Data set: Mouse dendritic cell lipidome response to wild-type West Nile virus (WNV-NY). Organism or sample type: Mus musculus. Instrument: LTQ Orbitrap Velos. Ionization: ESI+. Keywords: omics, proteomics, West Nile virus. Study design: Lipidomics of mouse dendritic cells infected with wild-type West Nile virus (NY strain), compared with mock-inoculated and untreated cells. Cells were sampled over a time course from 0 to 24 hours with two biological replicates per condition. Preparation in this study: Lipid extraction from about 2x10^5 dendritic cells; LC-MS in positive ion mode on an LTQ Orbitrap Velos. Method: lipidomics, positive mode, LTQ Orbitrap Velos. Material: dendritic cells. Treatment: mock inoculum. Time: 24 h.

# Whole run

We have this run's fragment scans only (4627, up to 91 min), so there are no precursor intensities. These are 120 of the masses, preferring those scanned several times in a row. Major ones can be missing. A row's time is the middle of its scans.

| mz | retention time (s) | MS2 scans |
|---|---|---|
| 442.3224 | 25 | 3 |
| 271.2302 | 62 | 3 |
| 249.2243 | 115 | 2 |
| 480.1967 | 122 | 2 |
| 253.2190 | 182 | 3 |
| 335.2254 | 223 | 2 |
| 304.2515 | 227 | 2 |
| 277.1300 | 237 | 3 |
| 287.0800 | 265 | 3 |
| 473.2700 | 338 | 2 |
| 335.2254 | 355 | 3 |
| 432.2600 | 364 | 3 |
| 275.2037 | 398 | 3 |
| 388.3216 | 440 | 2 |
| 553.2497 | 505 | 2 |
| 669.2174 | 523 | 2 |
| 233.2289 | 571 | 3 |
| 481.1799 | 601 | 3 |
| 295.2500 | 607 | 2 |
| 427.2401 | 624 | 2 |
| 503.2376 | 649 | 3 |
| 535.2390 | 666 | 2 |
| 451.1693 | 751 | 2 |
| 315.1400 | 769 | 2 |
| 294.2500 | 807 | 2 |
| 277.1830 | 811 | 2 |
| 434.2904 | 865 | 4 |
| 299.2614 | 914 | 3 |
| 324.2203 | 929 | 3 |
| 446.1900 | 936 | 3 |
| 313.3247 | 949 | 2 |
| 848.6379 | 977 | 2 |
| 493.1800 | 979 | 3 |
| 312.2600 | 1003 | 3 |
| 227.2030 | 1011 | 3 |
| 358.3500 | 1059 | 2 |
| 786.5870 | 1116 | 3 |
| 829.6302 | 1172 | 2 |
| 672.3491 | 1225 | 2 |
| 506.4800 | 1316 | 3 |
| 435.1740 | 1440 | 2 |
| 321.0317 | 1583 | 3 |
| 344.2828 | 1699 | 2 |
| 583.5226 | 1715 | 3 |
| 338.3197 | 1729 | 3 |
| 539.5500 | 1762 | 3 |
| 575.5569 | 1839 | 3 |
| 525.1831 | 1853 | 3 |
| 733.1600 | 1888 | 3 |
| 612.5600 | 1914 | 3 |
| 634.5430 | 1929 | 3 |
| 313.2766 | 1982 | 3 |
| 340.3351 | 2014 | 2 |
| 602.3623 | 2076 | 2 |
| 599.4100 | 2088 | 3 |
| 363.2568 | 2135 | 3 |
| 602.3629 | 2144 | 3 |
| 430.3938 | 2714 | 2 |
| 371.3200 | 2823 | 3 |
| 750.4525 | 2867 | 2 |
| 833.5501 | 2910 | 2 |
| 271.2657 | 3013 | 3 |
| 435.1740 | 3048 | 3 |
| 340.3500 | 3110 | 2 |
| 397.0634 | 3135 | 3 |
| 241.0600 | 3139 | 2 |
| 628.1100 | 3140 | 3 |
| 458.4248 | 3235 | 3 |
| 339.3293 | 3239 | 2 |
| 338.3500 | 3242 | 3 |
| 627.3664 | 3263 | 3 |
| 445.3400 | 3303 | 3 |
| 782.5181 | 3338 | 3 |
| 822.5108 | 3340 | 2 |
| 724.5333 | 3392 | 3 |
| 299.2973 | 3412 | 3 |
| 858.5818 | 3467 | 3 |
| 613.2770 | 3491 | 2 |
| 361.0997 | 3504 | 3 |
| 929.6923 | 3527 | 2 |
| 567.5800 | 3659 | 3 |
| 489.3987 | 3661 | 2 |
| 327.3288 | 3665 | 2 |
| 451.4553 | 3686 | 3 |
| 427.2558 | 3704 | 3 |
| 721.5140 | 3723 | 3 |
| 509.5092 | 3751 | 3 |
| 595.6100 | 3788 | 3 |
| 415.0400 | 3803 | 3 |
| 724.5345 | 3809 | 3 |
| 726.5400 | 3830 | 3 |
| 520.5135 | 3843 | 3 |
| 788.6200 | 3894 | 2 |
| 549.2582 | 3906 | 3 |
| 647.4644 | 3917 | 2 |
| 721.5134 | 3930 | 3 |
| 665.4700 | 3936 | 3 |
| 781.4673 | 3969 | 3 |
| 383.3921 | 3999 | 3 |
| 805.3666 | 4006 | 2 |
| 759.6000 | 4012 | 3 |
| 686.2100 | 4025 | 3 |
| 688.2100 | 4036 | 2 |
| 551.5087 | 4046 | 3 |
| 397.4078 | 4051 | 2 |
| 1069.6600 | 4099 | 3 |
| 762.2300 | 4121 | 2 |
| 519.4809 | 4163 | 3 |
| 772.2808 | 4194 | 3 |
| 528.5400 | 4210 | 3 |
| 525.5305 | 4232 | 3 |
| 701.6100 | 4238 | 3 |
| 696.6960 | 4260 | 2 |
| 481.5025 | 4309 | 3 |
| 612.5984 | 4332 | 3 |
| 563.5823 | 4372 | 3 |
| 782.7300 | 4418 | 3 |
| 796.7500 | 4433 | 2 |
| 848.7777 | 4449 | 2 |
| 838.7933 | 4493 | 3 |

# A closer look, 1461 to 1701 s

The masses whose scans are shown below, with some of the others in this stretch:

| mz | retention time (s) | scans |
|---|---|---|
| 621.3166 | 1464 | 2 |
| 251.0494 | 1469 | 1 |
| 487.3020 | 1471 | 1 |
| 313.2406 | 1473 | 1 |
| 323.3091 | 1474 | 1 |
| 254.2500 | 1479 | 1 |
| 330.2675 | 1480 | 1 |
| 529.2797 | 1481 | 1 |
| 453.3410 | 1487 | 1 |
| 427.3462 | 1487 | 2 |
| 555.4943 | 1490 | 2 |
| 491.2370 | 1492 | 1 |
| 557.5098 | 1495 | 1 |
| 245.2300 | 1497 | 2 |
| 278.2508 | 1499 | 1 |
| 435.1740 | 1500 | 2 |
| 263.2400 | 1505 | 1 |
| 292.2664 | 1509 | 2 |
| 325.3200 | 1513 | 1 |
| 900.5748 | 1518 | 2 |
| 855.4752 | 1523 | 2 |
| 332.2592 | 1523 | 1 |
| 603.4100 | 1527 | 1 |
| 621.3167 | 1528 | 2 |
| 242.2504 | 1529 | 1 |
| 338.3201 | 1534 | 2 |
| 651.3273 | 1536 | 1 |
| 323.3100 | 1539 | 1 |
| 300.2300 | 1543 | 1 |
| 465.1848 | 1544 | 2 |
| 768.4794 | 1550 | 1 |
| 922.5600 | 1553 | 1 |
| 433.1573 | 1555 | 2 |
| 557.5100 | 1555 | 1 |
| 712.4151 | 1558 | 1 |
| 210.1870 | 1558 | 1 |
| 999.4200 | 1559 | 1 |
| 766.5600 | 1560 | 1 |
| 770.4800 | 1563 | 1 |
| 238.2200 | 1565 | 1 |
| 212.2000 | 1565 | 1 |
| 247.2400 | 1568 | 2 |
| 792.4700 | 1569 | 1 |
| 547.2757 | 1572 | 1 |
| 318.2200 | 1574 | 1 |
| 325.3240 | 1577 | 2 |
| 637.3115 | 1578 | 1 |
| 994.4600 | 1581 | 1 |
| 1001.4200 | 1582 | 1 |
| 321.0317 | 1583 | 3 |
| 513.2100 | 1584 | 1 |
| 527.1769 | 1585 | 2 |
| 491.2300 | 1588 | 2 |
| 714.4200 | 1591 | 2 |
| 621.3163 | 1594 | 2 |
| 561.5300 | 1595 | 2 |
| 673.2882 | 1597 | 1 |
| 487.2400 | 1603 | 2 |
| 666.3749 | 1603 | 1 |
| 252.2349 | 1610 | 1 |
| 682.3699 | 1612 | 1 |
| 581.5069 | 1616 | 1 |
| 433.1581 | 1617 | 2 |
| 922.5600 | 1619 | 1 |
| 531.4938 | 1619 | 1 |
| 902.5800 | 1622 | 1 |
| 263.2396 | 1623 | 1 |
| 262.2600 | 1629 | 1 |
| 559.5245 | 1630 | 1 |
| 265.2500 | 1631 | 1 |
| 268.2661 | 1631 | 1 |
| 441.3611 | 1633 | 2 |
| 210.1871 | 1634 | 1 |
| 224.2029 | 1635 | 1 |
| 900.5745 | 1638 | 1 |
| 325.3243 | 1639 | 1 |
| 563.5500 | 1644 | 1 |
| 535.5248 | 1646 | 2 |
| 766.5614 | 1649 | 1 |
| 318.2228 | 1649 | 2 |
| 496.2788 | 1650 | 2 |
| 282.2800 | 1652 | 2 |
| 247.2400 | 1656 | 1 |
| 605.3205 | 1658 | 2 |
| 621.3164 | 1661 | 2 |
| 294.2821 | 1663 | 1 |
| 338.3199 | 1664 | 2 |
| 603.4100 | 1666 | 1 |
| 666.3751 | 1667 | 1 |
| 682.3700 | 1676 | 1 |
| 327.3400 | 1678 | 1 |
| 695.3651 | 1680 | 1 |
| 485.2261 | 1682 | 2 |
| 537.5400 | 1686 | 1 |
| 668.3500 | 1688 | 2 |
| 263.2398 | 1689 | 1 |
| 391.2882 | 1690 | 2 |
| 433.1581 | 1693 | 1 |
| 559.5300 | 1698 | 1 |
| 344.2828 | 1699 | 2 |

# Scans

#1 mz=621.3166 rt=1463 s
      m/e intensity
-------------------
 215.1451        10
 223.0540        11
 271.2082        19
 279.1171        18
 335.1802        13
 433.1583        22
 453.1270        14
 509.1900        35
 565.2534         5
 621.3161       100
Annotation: Ion C33H51O7P2+, likely [M+H]+ of C33H50O7P2; structure open. Confidence 0.96. Class: Benzene and substituted derivatives.
Annotated peaks:
- 621.3161 C33H51O7P2+ precursor
- 565.2534 C29H43O7P2+
- 509.1900 C25H35O7P2+
- 453.1270 C21H27O7P2+
- 433.1583 C19H31O7P2+
- 335.1802 C19H28O3P+
- 279.1171 C15H20O3P+
- 271.2082 C19H27O+
- 223.0540 C11H12O3P+
- 215.1451 C15H19O+

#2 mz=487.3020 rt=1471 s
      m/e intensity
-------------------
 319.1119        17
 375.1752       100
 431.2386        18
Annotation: Ion C29H44O4P+, likely [M+H]+ of C29H43O4P; structure open. Confidence 0.92. Class: Organic phosphoric acids and derivatives.
Annotated peaks:
- 431.2386 C25H36O4P+
- 375.1752 C21H28O4P+
- 319.1119 C17H20O4P+
Candidates for C29H43O4P [M+H]+, with the chance of each:
- CC(C)(C)c1cc2c(c(C(C)(C)C)c1)OP(=O)(O)Oc1c(cc(C(C)(C)C)cc1C(C)(C)C)C2, p=53%
- CC(C)(C)c1ccc2c(C(C)(C)C)c1Cc1c(C(C)(C)C)ccc(c1C(C)(C)C)OP(=O)(O)O2, p=4%
- COP1(=O)Oc2c(cc(C(C)(C)C)cc2C(C)(C)C)-c2cc(C(C)(C)C)cc(C(C)(C)C)c2O1, p=4%
- CC(C)(C)c1cc2c(c(C(C)(C)C)c1)Cc1c(cc(C(C)(C)C)cc1C(C)(C)C)OP(=O)(O)O2, p=4%
- none of these, p=35%

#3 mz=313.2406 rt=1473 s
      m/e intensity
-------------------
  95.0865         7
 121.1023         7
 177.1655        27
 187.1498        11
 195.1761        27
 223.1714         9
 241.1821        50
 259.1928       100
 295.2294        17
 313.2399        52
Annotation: Tentative composition C18H33O4+. Confidence 0.67.
Annotated peaks:
- 313.2399 C18H33O4+ precursor
- 295.2294 C18H31O3+
- 259.1928 C14H27O4+
- 241.1821 C14H25O3+
- 223.1714 C14H23O2+
- 195.1761 C13H23O+
- 177.1655 C13H21+
- 121.1023 C9H13+
- 95.0865 C7H11+
Candidates for C18H32O4 [M+H]+, with the chance of each:
- 1,6-dioxacycloicosane-7,20-dione, O=C1CCCCCCCCCCCCC(=O)OCCCCO1, p=23%
- none of these, p=77%

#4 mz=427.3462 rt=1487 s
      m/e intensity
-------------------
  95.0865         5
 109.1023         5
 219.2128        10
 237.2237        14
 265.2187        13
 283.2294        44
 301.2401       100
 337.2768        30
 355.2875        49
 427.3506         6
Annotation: Ion C25H47O5+, likely [M+H]+ of C25H46O5; structure open. Confidence 0.75.
Annotated peaks:
- 427.3506 C25H47O5+ precursor
- 355.2875 C21H39O4+
- 337.2768 C21H37O3+
- 301.2401 C17H33O4+
- 283.2294 C17H31O3+
- 265.2187 C17H29O2+
- 237.2237 C16H29O+
- 219.2128 C16H27+
- 109.1023 C8H13+
- 95.0865 C7H11+

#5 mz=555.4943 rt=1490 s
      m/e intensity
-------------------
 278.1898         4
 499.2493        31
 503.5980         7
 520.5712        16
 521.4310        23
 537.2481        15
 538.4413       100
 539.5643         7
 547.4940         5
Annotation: Tentative composition C36H63N2O2+. A better scan would help confirm this. Some main peaks are unassigned, so the spectrum may be mixed.

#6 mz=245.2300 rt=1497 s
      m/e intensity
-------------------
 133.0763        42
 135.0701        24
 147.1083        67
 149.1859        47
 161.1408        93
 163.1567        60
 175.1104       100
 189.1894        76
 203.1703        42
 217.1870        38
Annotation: No annotation.

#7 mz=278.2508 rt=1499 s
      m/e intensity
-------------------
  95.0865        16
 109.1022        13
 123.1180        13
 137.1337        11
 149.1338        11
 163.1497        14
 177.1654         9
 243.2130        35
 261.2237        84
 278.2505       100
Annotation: Composition C18H32NO+; not identified further. Confidence 0.98.
Annotated peaks:
- 278.2505 C18H32NO+ precursor
- 261.2237 C18H29O+
- 243.2130 C18H27+
- 177.1654 C13H21+
- 163.1497 C12H19+
- 149.1338 C11H17+
- 137.1337 C10H17+
- 123.1180 C9H15+
- 109.1022 C8H13+
- 95.0865 C7H11+

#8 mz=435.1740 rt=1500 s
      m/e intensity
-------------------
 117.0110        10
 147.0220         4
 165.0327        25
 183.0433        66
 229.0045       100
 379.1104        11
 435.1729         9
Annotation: Ion C19H33O7P2+, likely [M+H]+ of C19H32O7P2; structure open. Confidence 0.94.
Annotated peaks:
- 435.1729 C19H33O7P2+ precursor
- 379.1104 C15H25O7P2+
- 229.0045 C5H11O6P2+
- 165.0327 C5H10O4P+
- 147.0220 C5H8O3P+
Candidates for C19H32O7P2 [M+H]+, with the chance of each:
- CC(C)(C)c1ccc(OP2OCC(CO)(COP(O)O)CO2)c(C(C)(C)C)c1 (in silico), p=20%
- none of these, p=80%

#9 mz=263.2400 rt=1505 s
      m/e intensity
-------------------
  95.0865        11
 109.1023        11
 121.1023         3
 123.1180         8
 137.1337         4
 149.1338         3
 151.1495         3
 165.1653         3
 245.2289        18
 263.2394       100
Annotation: Composition C18H31O+; not identified further. Confidence 1.00.
Annotated peaks:
- 263.2394 C18H31O+ precursor
- 245.2289 C18H29+
- 165.1653 C12H21+
- 151.1495 C11H19+
- 149.1338 C11H17+
- 137.1337 C10H17+
- 123.1180 C9H15+
- 121.1023 C9H13+
- 109.1023 C8H13+
- 95.0865 C7H11+

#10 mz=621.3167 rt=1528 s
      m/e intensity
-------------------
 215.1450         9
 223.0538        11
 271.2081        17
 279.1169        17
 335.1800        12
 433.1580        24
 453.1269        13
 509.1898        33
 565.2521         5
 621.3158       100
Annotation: Ion C33H51O7P2+, likely [M+H]+ of C33H50O7P2; structure open. Confidence 0.96.
Annotated peaks:
- 621.3158 C33H51O7P2+ precursor
- 565.2521 C29H43O7P2+
- 509.1898 C25H35O7P2+
- 453.1269 C21H27O7P2+
- 433.1580 C19H31O7P2+
- 335.1800 C19H28O3P+
- 279.1169 C15H20O3P+
- 271.2081 C19H27O+
- 223.0538 C11H12O3P+
- 215.1450 C15H19O+

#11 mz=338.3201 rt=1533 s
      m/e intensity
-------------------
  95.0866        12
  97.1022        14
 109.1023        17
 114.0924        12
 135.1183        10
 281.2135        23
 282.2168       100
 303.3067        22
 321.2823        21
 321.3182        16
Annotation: Small ions: 135.1183 C10H15+, 114.0924 C6H12NO+, 109.1023 C8H13+, 97.1022 C7H13+, 95.0866 C7H11+.

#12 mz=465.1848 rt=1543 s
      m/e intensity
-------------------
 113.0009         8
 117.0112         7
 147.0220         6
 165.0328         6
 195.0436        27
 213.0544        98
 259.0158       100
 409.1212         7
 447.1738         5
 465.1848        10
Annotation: Candidate ion formulas, none certain: C20H35O8P2+ 0.77. Top candidate: [M+H]+ of C20H34O8P2. Assuming C20H35O8P2+: fragment formulas: 447.1738 C20H33O7P2+, 409.1212 C16H27O8P2+, 259.0158 C6H13O7P2+, 195.0436 C6H12O5P+, 165.0328 C5H10O4P+, 147.0220 C5H8O3P+, 113.0009 CH6O4P+.

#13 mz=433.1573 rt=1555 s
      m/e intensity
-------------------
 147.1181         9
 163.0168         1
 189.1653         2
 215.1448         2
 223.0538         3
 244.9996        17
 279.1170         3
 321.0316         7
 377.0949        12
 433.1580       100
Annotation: Mass differences fit C4H8 to 377.0949. Small ions: 147.1181 C11H15+. Candidate ion formulas, none certain: C19H31O7P2+ 0.12.

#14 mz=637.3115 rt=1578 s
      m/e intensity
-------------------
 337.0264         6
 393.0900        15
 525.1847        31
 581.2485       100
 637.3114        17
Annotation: Mass differences fit C4H8 to 581.2485. Candidate ion formulas, none certain: C33H51O8P2+ 0.45.

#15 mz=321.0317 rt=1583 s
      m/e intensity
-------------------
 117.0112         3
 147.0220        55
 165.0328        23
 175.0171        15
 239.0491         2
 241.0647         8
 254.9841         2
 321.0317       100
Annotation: Likely metal adduct ion. Confidence 0.52.

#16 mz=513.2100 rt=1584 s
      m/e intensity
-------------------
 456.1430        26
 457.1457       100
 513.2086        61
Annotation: Mass differences fit C4H8 to 457.1457. Candidate ion formulas, none certain: C27H33N2O6S+ 0.11.

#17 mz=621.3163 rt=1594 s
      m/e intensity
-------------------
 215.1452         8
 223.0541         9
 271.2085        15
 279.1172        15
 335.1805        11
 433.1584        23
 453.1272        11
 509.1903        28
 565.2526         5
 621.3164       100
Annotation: Ion C33H51O7P2+, likely [M+H]+ of C33H50O7P2; structure open. Confidence 0.96. Class: Benzene and substituted derivatives.
Annotated peaks:
- 621.3164 C33H51O7P2+ precursor
- 565.2526 C29H43O7P2+
- 509.1903 C25H35O7P2+
- 453.1272 C21H27O7P2+
- 433.1584 C19H31O7P2+
- 335.1805 C19H28O3P+
- 279.1172 C15H20O3P+
- 271.2085 C19H27O+
- 223.0541 C11H12O3P+
- 215.1452 C15H19O+

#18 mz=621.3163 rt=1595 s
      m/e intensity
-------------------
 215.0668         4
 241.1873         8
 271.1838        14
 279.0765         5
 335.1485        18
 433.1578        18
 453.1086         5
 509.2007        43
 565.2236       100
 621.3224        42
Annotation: Composition C33H51O7P2+; not identified further. A better scan would help confirm this. Some main peaks are unassigned, so the spectrum may be mixed.

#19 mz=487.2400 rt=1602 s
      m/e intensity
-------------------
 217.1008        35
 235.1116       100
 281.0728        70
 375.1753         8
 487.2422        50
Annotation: Candidate ion formulas, none certain: C31H32N2NaO2+ 0.18.

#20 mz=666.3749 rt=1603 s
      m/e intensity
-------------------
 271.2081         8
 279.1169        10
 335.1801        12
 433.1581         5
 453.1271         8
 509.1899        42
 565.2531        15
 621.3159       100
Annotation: Mass differences fit C2H7N to 621.3159. Candidate ion formulas, none certain: C35H58NO7P2+ 0.52. Top candidate: [M+H]+ of C35H57NO7P2. Assuming C35H58NO7P2+: fragment formulas: 621.3159 C33H51O7P2+, 565.2531 C29H43O7P2+, 509.1899 C25H35O7P2+, 453.1271 C21H27O7P2+, 433.1581 C19H31O7P2+, 335.1801 C19H28O3P+, 279.1169 C15H20O3P+, 271.2081 C19H27O+.

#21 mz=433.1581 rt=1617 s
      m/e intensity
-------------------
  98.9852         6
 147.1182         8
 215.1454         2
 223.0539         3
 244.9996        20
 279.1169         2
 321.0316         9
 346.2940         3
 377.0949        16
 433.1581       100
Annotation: Mass differences fit C4H8 to 377.0949. Small ions: 147.1182 C11H15+. Candidate ion formulas, none certain: C24H27NaO4P+ 0.16.

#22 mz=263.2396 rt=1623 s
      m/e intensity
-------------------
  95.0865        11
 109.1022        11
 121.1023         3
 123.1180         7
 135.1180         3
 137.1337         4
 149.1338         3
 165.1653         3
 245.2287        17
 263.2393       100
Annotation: Composition C18H31O+; not identified further. Confidence 1.00. Class: Fatty Acyls.
Annotated peaks:
- 263.2393 C18H31O+ precursor
- 245.2287 C18H29+
- 165.1653 C12H21+
- 149.1338 C11H17+
- 137.1337 C10H17+
- 135.1180 C10H15+
- 123.1180 C9H15+
- 121.1023 C9H13+
- 109.1022 C8H13+
- 95.0865 C7H11+

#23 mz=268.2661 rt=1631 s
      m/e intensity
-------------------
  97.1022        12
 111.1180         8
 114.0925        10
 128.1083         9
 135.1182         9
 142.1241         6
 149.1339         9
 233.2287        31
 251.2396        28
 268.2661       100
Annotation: A weak lead: FA 17:1 amide, C17H33NO, [M+H]+. Confidence 0.59.
Annotated peaks:
- 268.2661 C17H34NO+ precursor
- 251.2396 C17H31O+
- 233.2287 C17H29+
- 142.1241 C8H16NO+
- 135.1182 C10H15+
- 128.1083 C7H14NO+
- 114.0925 C6H12NO+
- 111.1180 C8H15+
- 97.1022 C7H13+

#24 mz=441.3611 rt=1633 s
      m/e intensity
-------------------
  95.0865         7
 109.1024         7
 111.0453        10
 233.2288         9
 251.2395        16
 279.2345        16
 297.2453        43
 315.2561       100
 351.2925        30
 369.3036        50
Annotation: Formula only (level 4): C26H48O5, [M+H]+.
Annotated peaks:
- 369.3036 C22H41O4+
- 351.2925 C22H39O3+
- 315.2561 C18H35O4+
- 297.2453 C18H33O3+
- 279.2345 C18H31O2+
- 251.2395 C17H31O+
- 233.2288 C17H29+
- 111.0453 C6H7O2+
- 109.1024 C8H13+
- 95.0865 C7H11+

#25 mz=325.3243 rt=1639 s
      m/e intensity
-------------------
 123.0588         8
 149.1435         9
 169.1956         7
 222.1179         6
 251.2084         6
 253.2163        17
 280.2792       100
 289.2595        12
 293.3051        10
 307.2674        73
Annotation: Tentative composition C20H41N2O+.

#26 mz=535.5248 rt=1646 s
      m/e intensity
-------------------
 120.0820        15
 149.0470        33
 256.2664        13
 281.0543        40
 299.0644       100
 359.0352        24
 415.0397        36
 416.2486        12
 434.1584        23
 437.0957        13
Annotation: Small ions: 149.0470 C6H5N4O+, 120.0820 C8H10N+. Commonly read as 120.0820 (phenylalanine immonium), though other structures fit.

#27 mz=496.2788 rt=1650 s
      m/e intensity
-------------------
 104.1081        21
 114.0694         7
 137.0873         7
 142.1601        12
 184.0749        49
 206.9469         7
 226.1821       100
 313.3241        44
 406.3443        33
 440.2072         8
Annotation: Small ions: 142.1601 C9H20N+, 104.1081 C5H14NO+. Commonly read as 104.1081 (choline), though other structures fit.

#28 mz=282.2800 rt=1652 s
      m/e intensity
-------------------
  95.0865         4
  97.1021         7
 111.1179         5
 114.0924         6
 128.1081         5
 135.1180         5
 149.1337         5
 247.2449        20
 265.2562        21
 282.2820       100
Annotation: Small ions: 128.1081 C7H14NO+, 114.0924 C6H12NO+, 111.1179 C8H15+, 97.1021 C7H13+, 95.0865 C7H11+.

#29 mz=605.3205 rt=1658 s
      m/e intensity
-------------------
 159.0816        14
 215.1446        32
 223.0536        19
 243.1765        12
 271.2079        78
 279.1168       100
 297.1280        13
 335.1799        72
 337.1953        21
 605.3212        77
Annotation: Tentative: Bis (2,4-di-tert-butylphenyl) pentaerythritol diphosphite (C33H50O6P2, [M+H]+), O1CC2(COP1Oc1ccc(C(C)(C)C)cc1C(C)(C)C)COP(Oc1ccc(C(C)(C)C)cc1C(C)(C)C)OC2, or a close isomer.
Annotated peaks:
- 605.3212 C33H51O6P2+ precursor
- 335.1799 C19H28O3P+
- 279.1168 C15H20O3P+
- 271.2079 C19H27O+
- 243.1765 C17H23O+
- 223.0536 C11H12O3P+
- 215.1446 C15H19O+
- 159.0816 C11H11O+

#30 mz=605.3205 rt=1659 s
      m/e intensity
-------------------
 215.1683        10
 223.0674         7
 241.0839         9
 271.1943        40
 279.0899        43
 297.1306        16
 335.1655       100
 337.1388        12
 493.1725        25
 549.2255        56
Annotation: Composition C33H51O6P2+; not identified further. A better scan would help confirm this.

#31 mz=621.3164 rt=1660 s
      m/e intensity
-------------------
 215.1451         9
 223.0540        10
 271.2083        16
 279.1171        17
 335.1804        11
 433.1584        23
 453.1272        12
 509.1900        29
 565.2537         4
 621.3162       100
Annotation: Ion C33H51O7P2+, likely [M+H]+ of C33H50O7P2; structure open. Confidence 0.96. Class: Benzene and substituted derivatives.
Annotated peaks:
- 621.3162 C33H51O7P2+ precursor
- 565.2537 C29H43O7P2+
- 509.1900 C25H35O7P2+
- 453.1272 C21H27O7P2+
- 433.1584 C19H31O7P2+
- 335.1804 C19H28O3P+
- 279.1171 C15H20O3P+
- 271.2083 C19H27O+
- 223.0540 C11H12O3P+
- 215.1451 C15H19O+

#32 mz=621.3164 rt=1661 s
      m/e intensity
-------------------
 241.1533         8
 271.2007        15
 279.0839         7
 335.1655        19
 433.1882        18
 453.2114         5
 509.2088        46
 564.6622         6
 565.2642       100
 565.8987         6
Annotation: Composition C33H51O7P2+; not identified further. A better scan would help confirm this.

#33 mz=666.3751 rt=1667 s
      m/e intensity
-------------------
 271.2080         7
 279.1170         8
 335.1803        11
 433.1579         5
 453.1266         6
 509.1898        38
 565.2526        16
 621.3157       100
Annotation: Mass differences fit C2H7N to 621.3157. Candidate ion formulas, none certain: C35H58NO7P2+ 0.40.

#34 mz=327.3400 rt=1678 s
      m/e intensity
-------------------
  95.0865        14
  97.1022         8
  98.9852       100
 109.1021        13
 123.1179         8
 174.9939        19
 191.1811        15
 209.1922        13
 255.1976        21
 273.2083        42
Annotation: Tentative composition C20H43N2O+. The call may need more than this one scan.

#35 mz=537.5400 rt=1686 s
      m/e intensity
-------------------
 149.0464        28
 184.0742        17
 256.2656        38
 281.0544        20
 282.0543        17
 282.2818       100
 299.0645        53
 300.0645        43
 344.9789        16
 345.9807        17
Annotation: No annotation.

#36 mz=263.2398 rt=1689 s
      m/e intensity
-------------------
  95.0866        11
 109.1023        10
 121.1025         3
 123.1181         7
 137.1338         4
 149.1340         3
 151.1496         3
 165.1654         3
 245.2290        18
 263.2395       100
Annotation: Composition C18H31O+; not identified further. Confidence 1.00.
Annotated peaks:
- 263.2395 C18H31O+ precursor
- 245.2290 C18H29+
- 165.1654 C12H21+
- 151.1496 C11H19+
- 149.1340 C11H17+
- 137.1338 C10H17+
- 123.1181 C9H15+
- 121.1025 C9H13+
- 109.1023 C8H13+
- 95.0866 C7H11+

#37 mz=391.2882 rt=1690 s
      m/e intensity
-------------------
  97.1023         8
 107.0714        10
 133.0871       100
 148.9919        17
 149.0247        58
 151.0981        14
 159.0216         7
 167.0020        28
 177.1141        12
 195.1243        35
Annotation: Tentative composition C24H39O4+. Confidence 0.53.
Annotated peaks:
- 151.0981 C6H15O4+
- 149.0247 C8H5O3+
- 107.0714 C4H11O3+
- 97.1023 C7H13+

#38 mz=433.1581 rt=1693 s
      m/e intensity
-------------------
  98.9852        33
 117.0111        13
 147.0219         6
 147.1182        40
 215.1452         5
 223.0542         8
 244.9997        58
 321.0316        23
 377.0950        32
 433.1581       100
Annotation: Mass differences fit C4H8 to 377.0950. Small ions: 147.1182 C11H15+. Candidate ion formulas, none certain: C24H27NaO4P+ 0.10.

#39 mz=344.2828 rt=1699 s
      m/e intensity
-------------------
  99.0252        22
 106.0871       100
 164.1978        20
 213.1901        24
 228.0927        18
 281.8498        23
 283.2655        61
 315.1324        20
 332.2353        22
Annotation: Composition C19H38NO4+; not identified further. Confidence 0.97.
Annotated peaks:
- 283.2655 C18H35O2+
- 106.0871 C4H12NO2+

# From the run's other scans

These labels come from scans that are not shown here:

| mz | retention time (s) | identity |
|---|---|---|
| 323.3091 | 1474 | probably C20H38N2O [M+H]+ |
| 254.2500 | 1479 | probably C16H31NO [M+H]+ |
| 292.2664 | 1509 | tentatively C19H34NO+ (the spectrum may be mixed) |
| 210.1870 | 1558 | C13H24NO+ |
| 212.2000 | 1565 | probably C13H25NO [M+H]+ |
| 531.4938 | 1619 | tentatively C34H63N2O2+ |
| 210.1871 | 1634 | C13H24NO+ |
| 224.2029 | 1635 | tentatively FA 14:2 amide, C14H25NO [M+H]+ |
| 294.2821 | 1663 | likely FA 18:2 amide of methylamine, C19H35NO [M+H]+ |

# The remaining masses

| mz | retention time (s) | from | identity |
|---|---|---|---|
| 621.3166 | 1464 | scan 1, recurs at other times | probably C33H50O7P2 [M+H]+ (perhaps background, or a peak's tail) |
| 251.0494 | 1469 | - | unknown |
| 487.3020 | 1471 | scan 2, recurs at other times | probably C29H43O4P [M+H]+ (perhaps background, or a peak's tail) |
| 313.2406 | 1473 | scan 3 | tentatively C18H33O4+ |
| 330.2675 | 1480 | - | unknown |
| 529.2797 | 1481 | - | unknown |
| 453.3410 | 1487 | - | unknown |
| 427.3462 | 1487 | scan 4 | probably C25H46O5 [M+H]+ |
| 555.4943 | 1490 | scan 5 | tentatively C36H63N2O2+ (the spectrum may be mixed) |
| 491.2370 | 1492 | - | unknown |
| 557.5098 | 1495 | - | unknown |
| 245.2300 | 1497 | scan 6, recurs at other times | unknown (perhaps background, or a peak's tail) |
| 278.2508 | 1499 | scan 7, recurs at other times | C18H32NO+ (perhaps background, or a peak's tail) |
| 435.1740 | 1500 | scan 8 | probably C19H32O7P2 [M+H]+ |
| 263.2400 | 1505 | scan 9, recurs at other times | C18H31O+ (perhaps background, or a peak's tail) |
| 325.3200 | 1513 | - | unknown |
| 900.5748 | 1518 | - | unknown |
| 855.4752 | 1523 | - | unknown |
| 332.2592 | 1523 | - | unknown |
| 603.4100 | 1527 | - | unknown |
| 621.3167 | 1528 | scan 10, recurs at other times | probably C33H50O7P2 [M+H]+ (perhaps background, or a peak's tail) |
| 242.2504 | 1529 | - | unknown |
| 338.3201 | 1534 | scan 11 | unknown |
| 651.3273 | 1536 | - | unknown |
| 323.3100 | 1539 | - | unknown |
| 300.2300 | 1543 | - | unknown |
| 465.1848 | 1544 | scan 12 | unknown |
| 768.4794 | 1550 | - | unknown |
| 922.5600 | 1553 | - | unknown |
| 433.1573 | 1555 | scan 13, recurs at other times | unknown (perhaps background, or a peak's tail) |
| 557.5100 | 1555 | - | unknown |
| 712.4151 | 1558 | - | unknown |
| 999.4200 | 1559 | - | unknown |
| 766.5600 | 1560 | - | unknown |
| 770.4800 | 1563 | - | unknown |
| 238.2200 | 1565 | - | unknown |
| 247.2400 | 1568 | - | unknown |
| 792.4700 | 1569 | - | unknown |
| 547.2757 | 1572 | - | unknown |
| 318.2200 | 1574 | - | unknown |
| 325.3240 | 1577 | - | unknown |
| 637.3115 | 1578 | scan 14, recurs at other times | unknown (perhaps background, or a peak's tail) |
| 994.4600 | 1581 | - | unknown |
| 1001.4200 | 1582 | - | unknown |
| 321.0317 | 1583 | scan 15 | probably a metal adduct ion |
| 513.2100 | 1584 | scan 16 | unknown |
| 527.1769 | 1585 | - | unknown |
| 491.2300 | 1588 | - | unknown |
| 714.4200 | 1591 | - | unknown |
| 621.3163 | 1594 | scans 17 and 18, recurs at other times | probably C33H50O7P2 [M+H]+ (perhaps background, or a peak's tail) |
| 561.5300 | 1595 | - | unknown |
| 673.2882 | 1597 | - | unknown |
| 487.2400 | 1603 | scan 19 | unknown |
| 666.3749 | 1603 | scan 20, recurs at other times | unknown (perhaps background, or a peak's tail) |
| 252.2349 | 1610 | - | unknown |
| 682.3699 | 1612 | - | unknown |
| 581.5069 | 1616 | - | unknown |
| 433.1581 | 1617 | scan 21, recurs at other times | unknown (perhaps background, or a peak's tail) |
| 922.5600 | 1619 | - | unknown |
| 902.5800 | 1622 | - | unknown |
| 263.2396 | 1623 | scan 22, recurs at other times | C18H31O+ (perhaps background, or a peak's tail) |
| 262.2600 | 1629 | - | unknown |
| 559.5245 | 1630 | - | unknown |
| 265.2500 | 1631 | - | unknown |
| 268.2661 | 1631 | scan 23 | tentatively FA 17:1 amide, C17H33NO [M+H]+, usually a lab contaminant |
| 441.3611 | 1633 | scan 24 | probably C26H48O5 [M+H]+ |
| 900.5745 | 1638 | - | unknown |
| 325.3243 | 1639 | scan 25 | tentatively C20H41N2O+ |
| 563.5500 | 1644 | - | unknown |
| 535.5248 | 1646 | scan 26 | unknown |
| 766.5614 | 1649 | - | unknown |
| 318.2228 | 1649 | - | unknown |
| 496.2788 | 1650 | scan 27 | unknown |
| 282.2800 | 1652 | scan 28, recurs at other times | unknown (perhaps background, or a peak's tail) |
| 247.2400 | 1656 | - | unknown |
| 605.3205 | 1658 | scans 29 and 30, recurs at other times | tentatively Bis (2,4-di-tert-butylphenyl) pentaerythritol diphosphite or an isomer, C33H50O6P2 [M+H]+, usually a lab contaminant (perhaps background, or a peak's tail) |
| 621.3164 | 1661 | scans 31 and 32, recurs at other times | probably C33H50O7P2 [M+H]+ (perhaps background, or a peak's tail) |
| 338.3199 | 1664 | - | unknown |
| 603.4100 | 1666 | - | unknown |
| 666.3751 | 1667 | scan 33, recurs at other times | unknown (perhaps background, or a peak's tail) |
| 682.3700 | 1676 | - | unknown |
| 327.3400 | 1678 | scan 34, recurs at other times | tentatively C20H43N2O+ (perhaps background, or a peak's tail) |
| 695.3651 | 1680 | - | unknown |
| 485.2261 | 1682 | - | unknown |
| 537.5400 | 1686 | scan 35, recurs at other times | unknown (perhaps background, or a peak's tail) |
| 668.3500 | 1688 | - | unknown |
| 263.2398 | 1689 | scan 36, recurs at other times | C18H31O+ (perhaps background, or a peak's tail) |
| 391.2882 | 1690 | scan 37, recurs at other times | tentatively C24H39O4+ (perhaps background, or a peak's tail) |
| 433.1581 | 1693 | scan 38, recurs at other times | unknown (perhaps background, or a peak's tail) |
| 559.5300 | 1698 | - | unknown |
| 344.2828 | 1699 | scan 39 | C19H38NO4+ |